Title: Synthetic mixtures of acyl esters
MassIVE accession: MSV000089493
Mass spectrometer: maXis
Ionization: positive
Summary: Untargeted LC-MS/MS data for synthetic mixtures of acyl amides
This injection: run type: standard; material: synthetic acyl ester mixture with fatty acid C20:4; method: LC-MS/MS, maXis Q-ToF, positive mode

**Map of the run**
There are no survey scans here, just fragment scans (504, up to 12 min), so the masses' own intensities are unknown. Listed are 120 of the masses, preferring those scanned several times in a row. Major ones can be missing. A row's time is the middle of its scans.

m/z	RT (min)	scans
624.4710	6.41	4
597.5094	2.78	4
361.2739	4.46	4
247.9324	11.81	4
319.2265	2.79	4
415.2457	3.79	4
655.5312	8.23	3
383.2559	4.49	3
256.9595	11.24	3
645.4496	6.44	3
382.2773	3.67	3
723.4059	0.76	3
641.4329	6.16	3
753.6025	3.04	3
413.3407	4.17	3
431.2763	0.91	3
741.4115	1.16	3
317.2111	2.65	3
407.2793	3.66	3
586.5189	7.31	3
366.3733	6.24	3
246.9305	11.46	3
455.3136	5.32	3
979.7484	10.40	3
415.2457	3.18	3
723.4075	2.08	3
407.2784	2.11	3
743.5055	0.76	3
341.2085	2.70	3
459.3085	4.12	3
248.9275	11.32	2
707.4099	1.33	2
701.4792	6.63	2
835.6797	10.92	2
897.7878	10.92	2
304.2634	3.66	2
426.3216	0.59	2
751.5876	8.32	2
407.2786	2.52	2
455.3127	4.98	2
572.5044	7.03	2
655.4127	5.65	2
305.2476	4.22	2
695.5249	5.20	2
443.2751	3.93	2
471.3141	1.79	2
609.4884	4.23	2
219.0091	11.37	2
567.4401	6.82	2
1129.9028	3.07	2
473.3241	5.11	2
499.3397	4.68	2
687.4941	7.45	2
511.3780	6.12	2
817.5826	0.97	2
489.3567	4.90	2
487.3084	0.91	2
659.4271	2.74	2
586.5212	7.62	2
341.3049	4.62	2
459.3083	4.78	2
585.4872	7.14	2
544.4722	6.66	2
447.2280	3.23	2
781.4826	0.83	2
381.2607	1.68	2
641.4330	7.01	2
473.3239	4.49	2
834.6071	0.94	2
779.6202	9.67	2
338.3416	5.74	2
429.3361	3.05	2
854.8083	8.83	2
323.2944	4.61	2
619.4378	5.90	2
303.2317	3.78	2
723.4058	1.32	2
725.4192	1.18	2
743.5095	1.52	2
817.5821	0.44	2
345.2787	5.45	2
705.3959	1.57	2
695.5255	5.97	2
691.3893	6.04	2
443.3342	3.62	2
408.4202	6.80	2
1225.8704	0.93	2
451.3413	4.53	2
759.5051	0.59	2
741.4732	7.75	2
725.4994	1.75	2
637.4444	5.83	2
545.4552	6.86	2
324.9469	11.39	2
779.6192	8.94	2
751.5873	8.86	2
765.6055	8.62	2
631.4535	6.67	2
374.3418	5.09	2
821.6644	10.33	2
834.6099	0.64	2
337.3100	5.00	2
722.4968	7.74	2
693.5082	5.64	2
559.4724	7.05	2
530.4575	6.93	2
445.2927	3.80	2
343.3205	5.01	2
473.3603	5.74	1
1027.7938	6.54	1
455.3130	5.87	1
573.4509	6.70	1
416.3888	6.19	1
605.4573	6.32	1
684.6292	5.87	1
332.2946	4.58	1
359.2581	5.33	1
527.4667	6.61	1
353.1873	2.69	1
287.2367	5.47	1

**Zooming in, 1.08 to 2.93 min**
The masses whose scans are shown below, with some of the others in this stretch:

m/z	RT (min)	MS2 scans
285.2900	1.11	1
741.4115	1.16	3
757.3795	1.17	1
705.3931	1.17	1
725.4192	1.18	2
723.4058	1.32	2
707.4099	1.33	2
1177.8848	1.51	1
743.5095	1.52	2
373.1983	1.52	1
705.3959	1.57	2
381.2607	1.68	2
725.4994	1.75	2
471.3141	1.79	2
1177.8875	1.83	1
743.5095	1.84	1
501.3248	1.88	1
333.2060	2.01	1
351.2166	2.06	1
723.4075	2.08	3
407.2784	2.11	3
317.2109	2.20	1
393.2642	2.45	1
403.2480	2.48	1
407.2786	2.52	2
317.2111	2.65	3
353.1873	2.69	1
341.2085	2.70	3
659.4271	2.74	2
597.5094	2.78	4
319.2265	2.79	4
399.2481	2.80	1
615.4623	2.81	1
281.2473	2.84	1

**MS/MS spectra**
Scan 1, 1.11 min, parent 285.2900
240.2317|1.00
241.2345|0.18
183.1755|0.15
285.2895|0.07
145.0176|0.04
Tentatively N-[3-(Dimethylamino)propyl]dodecanamide, CCCCCCCCCCCC(=O)NCCCN(C)C or a related isomer (C17H36N2O, [M+H]+). Estimated probability 0.51.
Assigned peaks:
240.2317 = C15H30NO+ loss of C2H7N
285.2895 = C17H37N2O+ precursor

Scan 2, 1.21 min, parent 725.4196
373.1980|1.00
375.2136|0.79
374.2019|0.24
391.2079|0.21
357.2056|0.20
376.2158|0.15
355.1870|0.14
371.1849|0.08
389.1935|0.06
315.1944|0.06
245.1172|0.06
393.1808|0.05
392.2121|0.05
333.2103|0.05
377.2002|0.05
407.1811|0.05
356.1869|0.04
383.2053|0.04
Tentative formulas, best first: C41H61N2O7S+ 0.11.

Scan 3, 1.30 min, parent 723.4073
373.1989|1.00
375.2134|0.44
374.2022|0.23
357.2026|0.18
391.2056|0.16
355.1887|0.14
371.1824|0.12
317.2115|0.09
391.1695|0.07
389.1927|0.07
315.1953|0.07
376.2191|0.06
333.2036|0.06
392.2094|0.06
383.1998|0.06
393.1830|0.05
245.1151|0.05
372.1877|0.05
The ion is C40H60NaO10+. Estimated probability 0.97.
Assigned peaks:
315.1953 = C20H27O3+
317.2115 = C20H29O3+
355.1887 = C22H27O4+
357.2026 = C20H30NaO4+
375.2134 = C20H32NaO5+
383.1998 = C27H27O2+
389.1927 = C20H30NaO6+
391.1695 = C28H23O2+
391.2056 = C29H27O+
393.1830 = C28H25O2+

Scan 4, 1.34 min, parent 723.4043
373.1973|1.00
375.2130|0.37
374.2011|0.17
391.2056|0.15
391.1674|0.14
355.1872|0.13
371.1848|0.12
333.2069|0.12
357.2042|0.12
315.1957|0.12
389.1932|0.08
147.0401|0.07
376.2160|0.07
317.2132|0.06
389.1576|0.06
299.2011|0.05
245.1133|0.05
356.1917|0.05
The ion is C40H60NaO10+. Estimated probability 0.97.
Assigned peaks:
245.1133 = C13H18NaO3+
315.1957 = C20H27O3+
355.1872 = C20H28NaO4+
357.2042 = C22H29O4+
371.1848 = C22H27O5+
373.1973 = C20H30NaO5+
375.2130 = C20H32NaO5+
389.1576 = C21H25O7+
391.1674 = C28H23O2+
391.2056 = C29H27O+

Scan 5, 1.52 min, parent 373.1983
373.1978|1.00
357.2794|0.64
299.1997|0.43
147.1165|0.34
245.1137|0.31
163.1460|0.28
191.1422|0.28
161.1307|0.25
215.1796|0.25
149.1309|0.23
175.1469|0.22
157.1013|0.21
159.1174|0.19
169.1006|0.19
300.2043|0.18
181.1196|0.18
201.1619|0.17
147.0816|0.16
Ion C20H30NaO5+, likely [M+Na]+ of C20H30O5; structure open. Estimated probability 0.90.
Assigned peaks:
147.1165 = C11H15+
169.1006 = C13H13+
175.1469 = C13H19+ loss of C7H11NaO5
181.1196 = C9H18NaO2+ loss of C11H12O3
191.1422 = C13H19O+ loss of C7H11NaO4
215.1796 = C16H23+ loss of C4H7NaO5
245.1137 = C13H18NaO3+ loss of C7H12O2
299.1997 = C20H27O2+
373.1978 = C20H30NaO5+ precursor

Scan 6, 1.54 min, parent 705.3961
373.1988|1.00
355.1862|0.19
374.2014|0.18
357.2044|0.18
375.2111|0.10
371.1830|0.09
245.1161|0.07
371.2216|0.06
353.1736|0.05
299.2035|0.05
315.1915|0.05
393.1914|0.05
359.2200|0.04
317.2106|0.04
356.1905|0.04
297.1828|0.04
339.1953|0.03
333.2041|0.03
Tentative formulas, best first: C37H57N2O11+ 0.14.

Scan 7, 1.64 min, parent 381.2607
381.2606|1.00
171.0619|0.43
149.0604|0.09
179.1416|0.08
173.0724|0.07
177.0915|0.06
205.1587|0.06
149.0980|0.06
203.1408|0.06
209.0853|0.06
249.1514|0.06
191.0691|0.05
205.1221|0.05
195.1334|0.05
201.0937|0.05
Tentative composition C20H38NaO5+. A better scan would help confirm this. Estimated probability 0.81.
Assigned peaks:
171.0619 = C6H12NaO4+
179.1416 = C12H19O+
203.1408 = C12H20NaO+ loss of C8H18O4
205.1221 = C13H17O2+
205.1587 = C14H21O+
381.2606 = C20H38NaO5+ precursor

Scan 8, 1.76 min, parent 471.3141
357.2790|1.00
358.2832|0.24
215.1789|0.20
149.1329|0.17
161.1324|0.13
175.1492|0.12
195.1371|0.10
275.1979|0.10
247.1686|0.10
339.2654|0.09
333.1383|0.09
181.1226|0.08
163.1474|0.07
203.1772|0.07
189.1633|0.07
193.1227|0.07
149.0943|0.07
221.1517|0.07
By mass alone: 163.1474 C12H19+.

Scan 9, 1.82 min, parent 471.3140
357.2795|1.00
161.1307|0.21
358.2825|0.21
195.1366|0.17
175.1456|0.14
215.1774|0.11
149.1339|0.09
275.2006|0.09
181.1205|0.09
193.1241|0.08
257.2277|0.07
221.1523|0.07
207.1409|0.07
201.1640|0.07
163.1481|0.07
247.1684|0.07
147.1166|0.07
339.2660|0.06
By mass alone: 163.1481 C12H19+, 147.1166 C11H15+.

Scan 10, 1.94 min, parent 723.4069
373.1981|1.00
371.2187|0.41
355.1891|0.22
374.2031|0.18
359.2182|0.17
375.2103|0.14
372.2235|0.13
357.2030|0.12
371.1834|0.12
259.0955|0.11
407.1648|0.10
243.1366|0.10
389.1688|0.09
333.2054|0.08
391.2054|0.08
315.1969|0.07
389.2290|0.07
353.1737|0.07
Tentative composition C40H60NaO10+. Estimated probability 0.74.
Assigned peaks:
243.1366 = C16H19O2+
259.0955 = C15H15O4+
333.2054 = C20H29O4+
353.1737 = C22H25O4+
355.1891 = C22H27O4+
357.2030 = C20H30NaO4+
359.2182 = C20H32NaO4+
371.1834 = C22H27O5+
371.2187 = C21H32NaO4+
375.2103 = C29H27+
389.2290 = C21H34NaO5+
391.2054 = C29H27O+
407.1648 = C19H28NaO8+

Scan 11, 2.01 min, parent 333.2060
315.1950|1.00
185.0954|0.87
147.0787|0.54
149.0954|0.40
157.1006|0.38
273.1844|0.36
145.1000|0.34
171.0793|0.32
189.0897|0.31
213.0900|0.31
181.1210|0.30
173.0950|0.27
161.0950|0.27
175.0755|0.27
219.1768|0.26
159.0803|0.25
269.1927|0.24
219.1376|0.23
The ion is C20H29O4+. Estimated probability 0.99.
Assigned peaks:
149.0954 = C10H13O+ loss of C10H16O3
159.0803 = C11H11O+ loss of C9H18O3
161.0950 = C11H13O+ loss of C9H16O3
171.0793 = C12H11O+ loss of C8H18O3
173.0950 = C12H13O+ loss of C8H16O3
175.0755 = C11H11O2+ loss of C9H18O2
181.1210 = C11H17O2+ loss of C9H12O2
185.0954 = C13H13O+ loss of C7H16O3
189.0897 = C12H13O2+ loss of C8H16O2
219.1376 = C14H19O2+ loss of C6H10O2
273.1844 = C18H25O2+ loss of C2H4O2
315.1950 = C20H27O3+ loss of H2O

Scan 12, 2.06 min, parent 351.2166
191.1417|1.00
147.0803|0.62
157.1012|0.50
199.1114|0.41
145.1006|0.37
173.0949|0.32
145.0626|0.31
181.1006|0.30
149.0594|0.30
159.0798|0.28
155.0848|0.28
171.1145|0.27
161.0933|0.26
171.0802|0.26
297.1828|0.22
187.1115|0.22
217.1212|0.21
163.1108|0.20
Ion C20H31O5+, likely [M+H]+ of C20H30O5; structure open. Estimated probability 0.85.
Assigned peaks:
147.0803 = C10H11O+
149.0594 = C9H9O2+
155.0848 = C12H11+
159.0798 = C11H11O+ loss of C9H20O4
163.1108 = C11H15O+ loss of C9H16O4
171.0802 = C12H11O+
173.0949 = C12H13O+ loss of C8H18O4
181.1006 = C14H13+
187.1115 = C13H15O+ loss of C7H16O4
191.1417 = C13H19O+ loss of C7H12O4
217.1212 = C14H17O2+ loss of C6H14O3
297.1828 = C20H25O2+ loss of 3 H2O
Ranked candidates for C20H30O5 [M+H]+:
CCCCCC(O)C=CC1C=CC(=O)C1C(O)C=CCCCC(=O)O, p=0.07
something else, p=0.93

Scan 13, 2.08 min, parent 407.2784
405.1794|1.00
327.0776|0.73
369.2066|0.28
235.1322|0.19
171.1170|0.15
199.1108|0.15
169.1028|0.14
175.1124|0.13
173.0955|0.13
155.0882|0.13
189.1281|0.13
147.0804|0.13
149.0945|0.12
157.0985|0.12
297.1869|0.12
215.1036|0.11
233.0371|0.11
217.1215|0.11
Tentative composition C24H39O5+. Some main peaks are unassigned, so the spectrum may be mixed.

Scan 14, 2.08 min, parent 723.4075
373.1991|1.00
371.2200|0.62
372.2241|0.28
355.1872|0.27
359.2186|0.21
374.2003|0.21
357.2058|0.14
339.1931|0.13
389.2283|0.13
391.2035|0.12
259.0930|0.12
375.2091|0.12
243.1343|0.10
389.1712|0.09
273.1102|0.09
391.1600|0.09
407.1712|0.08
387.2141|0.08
Comes out with scan 12, and together they fit one molecule, C20H30O5, as [M+H]+ there and [2M+Na]+ here. That would make the ion C40H60NaO10+.
Assigned peaks:
243.1343 = C14H20NaO2+
259.0930 = C13H16NaO4+
273.1102 = C16H17O4+
355.1872 = C20H28NaO4+
357.2058 = C22H29O4+
359.2186 = C20H32NaO4+
371.2200 = C23H31O4+
373.1991 = C22H29O5+
375.2091 = C29H27+
389.1712 = C23H26NaO4+
389.2283 = C21H34NaO5+
391.1600 = C17H27O10+

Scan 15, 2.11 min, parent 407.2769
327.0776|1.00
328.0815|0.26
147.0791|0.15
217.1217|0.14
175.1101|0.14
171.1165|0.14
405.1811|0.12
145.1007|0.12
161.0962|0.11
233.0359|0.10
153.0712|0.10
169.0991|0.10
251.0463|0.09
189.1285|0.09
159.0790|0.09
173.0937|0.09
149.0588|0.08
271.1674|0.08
By mass alone: 171.1165 C13H15+.

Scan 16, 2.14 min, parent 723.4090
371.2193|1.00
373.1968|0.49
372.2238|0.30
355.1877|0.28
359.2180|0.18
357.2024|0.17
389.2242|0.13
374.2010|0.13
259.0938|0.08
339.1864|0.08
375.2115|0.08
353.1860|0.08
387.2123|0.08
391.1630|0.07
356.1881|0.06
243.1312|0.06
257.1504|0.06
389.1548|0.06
Elutes with scan 12, and the two masses fit one molecule, C20H30O5, as [M+H]+ there and [2M+Na]+ here. That would make the ion C40H60NaO10+.
Assigned peaks:
257.1504 = C15H22NaO2+
259.0938 = C13H16NaO4+
353.1860 = C24H26NaO+
357.2024 = C20H30NaO4+
359.2180 = C20H32NaO4+
373.1968 = C20H30NaO5+
375.2115 = C20H32NaO5+
387.2123 = C21H32NaO5+
389.1548 = C19H26NaO7+

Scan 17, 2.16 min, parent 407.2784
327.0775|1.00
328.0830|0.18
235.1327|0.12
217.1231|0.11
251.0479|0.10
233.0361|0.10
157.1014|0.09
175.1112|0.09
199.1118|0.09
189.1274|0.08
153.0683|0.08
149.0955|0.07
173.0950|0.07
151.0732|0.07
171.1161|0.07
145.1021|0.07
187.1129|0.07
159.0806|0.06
By mass alone: 171.1161 C13H15+, 149.0955 C10H13O+.

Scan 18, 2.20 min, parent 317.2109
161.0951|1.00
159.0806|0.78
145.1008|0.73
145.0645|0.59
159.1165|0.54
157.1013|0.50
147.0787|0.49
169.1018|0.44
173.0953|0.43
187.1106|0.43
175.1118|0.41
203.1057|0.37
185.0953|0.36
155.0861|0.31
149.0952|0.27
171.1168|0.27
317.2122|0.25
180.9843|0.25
The ion is C20H29O3+. Estimated probability 1.00.
Assigned peaks:
145.0645 = C10H9O+ loss of C10H20O2
149.0952 = C10H13O+ loss of C10H16O2
159.0806 = C11H11O+ loss of C9H18O2
161.0951 = C11H13O+ loss of C9H16O2
171.1168 = C13H15+ loss of C7H14O3
173.0953 = C12H13O+ loss of C8H16O2
175.1118 = C12H15O+ loss of C8H14O2
185.0953 = C13H13O+ loss of C7H16O2
187.1106 = C13H15O+ loss of C7H14O2
203.1057 = C13H15O2+ loss of C7H14O
317.2122 = C20H29O3+ precursor

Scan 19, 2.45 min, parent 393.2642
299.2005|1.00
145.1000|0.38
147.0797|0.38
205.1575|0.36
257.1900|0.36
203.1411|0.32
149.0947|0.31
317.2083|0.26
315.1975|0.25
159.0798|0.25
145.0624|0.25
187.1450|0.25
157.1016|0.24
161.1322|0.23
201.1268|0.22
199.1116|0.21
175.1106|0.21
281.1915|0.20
Tentative composition C23H37O5+. Estimated probability 0.86.
Assigned peaks:
147.0797 = C10H11O+
149.0947 = C10H13O+
159.0798 = C11H11O+
175.1106 = C12H15O+
199.1116 = C14H15O+
201.1268 = C14H17O+ loss of C9H20O4
205.1575 = C14H21O+ loss of C9H16O4
257.1900 = C18H25O+ loss of C5H12O4
299.2005 = C20H27O2+
Ranked candidates for C23H36O5 [M+H]+:
Viprostol, C=CC(O)(CC=CC1C(O)CC(=O)C1CC=CCCCC(=O)OC)CCCC, p=0.25
something else, p=0.75

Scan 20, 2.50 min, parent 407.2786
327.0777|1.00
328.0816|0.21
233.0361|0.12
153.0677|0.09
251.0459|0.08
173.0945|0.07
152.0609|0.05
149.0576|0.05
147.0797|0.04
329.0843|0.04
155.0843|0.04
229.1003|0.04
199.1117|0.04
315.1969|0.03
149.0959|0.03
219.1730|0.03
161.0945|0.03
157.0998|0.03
Tentative composition C24H39O5+. A better scan would help confirm this. Some main peaks are unassigned, so the spectrum may be mixed.

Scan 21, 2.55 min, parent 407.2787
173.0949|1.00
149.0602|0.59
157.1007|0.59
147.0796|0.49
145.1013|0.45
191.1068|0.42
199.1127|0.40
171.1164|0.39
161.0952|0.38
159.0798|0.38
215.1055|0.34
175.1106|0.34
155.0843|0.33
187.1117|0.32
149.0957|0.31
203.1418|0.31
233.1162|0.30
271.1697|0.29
Ion C24H39O5+, likely [M+H]+ of C24H38O5; structure open. Estimated probability 0.72.
Assigned peaks:
147.0796 = C10H11O+
149.0602 = C9H9O2+
149.0957 = C10H13O+
155.0843 = C12H11+
159.0798 = C11H11O+
161.0952 = C11H13O+
171.1164 = C13H15+
173.0949 = C12H13O+
175.1106 = C12H15O+
187.1117 = C13H15O+
191.1068 = C12H15O2+
203.1418 = C14H19O+
215.1055 = C14H15O2+
233.1162 = C14H17O3+ loss of C10H22O2

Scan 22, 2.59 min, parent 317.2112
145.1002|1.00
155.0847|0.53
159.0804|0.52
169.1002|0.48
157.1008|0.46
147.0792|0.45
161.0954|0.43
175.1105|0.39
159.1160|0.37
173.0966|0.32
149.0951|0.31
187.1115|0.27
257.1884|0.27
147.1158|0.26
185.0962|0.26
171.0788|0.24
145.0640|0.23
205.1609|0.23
The ion is C20H29O3+. Estimated probability 1.00.
Assigned peaks:
145.0640 = C10H9O+ loss of C10H20O2
147.0792 = C10H11O+ loss of C10H18O2
147.1158 = C11H15+ loss of C9H14O3
149.0951 = C10H13O+ loss of C10H16O2
155.0847 = C12H11+ loss of C8H18O3
159.0804 = C11H11O+ loss of C9H18O2
161.0954 = C11H13O+ loss of C9H16O2
169.1002 = C13H13+ loss of C7H16O3
175.1105 = C12H15O+ loss of C8H14O2
185.0962 = C13H13O+ loss of C7H16O2
187.1115 = C13H15O+ loss of C7H14O2
257.1884 = C18H25O+ loss of C2H4O2

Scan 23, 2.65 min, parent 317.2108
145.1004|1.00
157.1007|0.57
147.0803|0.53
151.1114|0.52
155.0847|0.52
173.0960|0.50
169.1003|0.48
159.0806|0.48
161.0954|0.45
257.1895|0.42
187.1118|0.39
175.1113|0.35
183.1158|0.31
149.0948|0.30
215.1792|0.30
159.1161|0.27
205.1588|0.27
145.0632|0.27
The ion is C20H29O3+. Estimated probability 1.00.
Assigned peaks:
147.0803 = C10H11O+ loss of C10H18O2
149.0948 = C10H13O+ loss of C10H16O2
151.1114 = C10H15O+ loss of C10H14O2
155.0847 = C12H11+ loss of C8H18O3
159.0806 = C11H11O+ loss of C9H18O2
161.0954 = C11H13O+ loss of C9H16O2
169.1003 = C13H13+ loss of C7H16O3
173.0960 = C12H13O+ loss of C8H16O2
175.1113 = C12H15O+ loss of C8H14O2
183.1158 = C14H15+ loss of C6H14O3
187.1118 = C13H15O+ loss of C7H14O2
205.1588 = C14H21O+ loss of C6H8O2
215.1792 = C16H23+ loss of C4H6O3
257.1895 = C18H25O+ loss of C2H4O2

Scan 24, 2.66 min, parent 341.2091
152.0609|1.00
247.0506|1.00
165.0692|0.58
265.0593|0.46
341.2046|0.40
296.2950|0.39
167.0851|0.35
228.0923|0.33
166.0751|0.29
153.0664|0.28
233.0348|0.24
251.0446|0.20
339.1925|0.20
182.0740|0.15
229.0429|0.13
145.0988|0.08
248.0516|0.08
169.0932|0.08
Tentative composition C20H30NaO3+.

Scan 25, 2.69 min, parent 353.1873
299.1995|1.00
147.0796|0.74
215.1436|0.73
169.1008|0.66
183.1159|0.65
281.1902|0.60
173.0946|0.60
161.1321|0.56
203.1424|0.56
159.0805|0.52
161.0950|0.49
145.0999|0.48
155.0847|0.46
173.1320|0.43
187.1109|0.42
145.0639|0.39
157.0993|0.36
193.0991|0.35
Tentative composition C20H30ClO3+. Estimated probability 0.58.
Assigned peaks:
145.0639 = C10H9O+
147.0796 = C10H11O+
155.0847 = C12H11+
159.0805 = C11H11O+ loss of C9H19ClO2
161.0950 = C11H13O+ loss of C9H17ClO2
169.1008 = C13H13+
173.0946 = C12H13O+ loss of C8H17ClO2
173.1320 = C13H17+ loss of C7H13ClO3
183.1159 = C14H15+
187.1109 = C13H15O+ loss of C7H15ClO2
193.0991 = C9H18ClO2+ loss of C11H12O
203.1424 = C14H19O+ loss of C6H11ClO2
281.1902 = C20H25O+
299.1995 = C20H27O2+
Ranked candidates for C20H29ClO3 [M+H]+:
chlorodihydroxyandrostenone, CC1(O)CCC2C3CCC4=CC(=O)CCC4(C)C3(Cl)C(O)CC21C, p=0.43
something else, p=0.57

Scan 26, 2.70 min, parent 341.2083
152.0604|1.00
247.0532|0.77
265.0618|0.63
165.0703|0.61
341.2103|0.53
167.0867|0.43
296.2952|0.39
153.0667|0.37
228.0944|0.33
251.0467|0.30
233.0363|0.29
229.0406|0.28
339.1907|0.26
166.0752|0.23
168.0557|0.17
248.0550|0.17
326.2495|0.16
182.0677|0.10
The ion is C20H30NaO3+. This ion alone may not settle the call.

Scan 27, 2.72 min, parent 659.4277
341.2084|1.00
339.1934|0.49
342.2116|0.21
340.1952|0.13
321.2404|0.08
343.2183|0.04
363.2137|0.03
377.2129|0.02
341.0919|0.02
Tentative composition C40H60NaO6+. Estimated probability 0.85.
Assigned peaks:
321.2404 = C20H33O3+

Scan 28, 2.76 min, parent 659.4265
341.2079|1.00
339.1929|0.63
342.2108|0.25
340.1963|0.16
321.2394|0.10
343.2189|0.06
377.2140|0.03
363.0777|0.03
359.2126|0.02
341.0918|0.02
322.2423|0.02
Tentative composition C40H60NaO6+. Estimated probability 0.85.
Assigned peaks:
321.2394 = C18H34NaO3+
341.2079 = C20H30NaO3+

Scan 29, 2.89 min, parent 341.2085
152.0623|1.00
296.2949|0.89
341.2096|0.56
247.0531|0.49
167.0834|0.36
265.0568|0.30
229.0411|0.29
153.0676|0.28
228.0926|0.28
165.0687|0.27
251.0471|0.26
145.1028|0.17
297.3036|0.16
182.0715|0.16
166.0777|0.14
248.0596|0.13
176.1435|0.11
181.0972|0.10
Tentative composition C20H30NaO3+.

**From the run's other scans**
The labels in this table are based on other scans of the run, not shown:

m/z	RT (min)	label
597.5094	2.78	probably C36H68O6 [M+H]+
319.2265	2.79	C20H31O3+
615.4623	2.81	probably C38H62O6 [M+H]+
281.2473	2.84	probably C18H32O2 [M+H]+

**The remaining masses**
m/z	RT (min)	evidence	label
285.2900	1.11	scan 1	tentatively N-[3-(Dimethylamino)propyl]dodecanamide or an isomer, C17H36N2O [M+H]+, usually a lab contaminant
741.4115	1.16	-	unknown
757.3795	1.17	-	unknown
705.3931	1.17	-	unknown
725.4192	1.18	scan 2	unknown
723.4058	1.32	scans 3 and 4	C40H60NaO10+
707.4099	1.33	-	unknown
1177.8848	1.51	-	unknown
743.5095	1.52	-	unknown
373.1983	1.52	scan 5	probably C20H30O5 [M+Na]+
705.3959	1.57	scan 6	unknown
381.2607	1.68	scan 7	tentatively C20H38NaO5+
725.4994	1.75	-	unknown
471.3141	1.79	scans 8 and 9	unknown
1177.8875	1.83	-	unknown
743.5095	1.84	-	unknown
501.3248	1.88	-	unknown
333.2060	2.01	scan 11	C20H29O4+
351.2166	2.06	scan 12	probably C20H30O5 [M+H]+
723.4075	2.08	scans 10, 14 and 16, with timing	probably [2M+Na]+ of the molecule that gives 351.2166 (C20H30O5)
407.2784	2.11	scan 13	tentatively C24H39O5+ (the spectrum may be mixed)
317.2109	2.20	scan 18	C20H29O3+
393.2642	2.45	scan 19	tentatively C23H37O5+
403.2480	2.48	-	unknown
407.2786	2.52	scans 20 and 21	probably C24H38O5 [M+H]+
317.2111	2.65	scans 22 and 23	C20H29O3+
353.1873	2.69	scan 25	tentatively C20H30ClO3+
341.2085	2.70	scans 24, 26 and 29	tentatively C20H30NaO3+
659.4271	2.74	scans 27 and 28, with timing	tentatively C40H60NaO6+, though it may just be [M+2Na-H]+ of the molecule that gives 615.4623 (C38H62O6)
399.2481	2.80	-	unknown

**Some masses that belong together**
- At 2.06 min, 2 masses probably come from one molecule, C20H30O5: 351.2166 [M+H]+ and 723.4075 [2M+Na]+.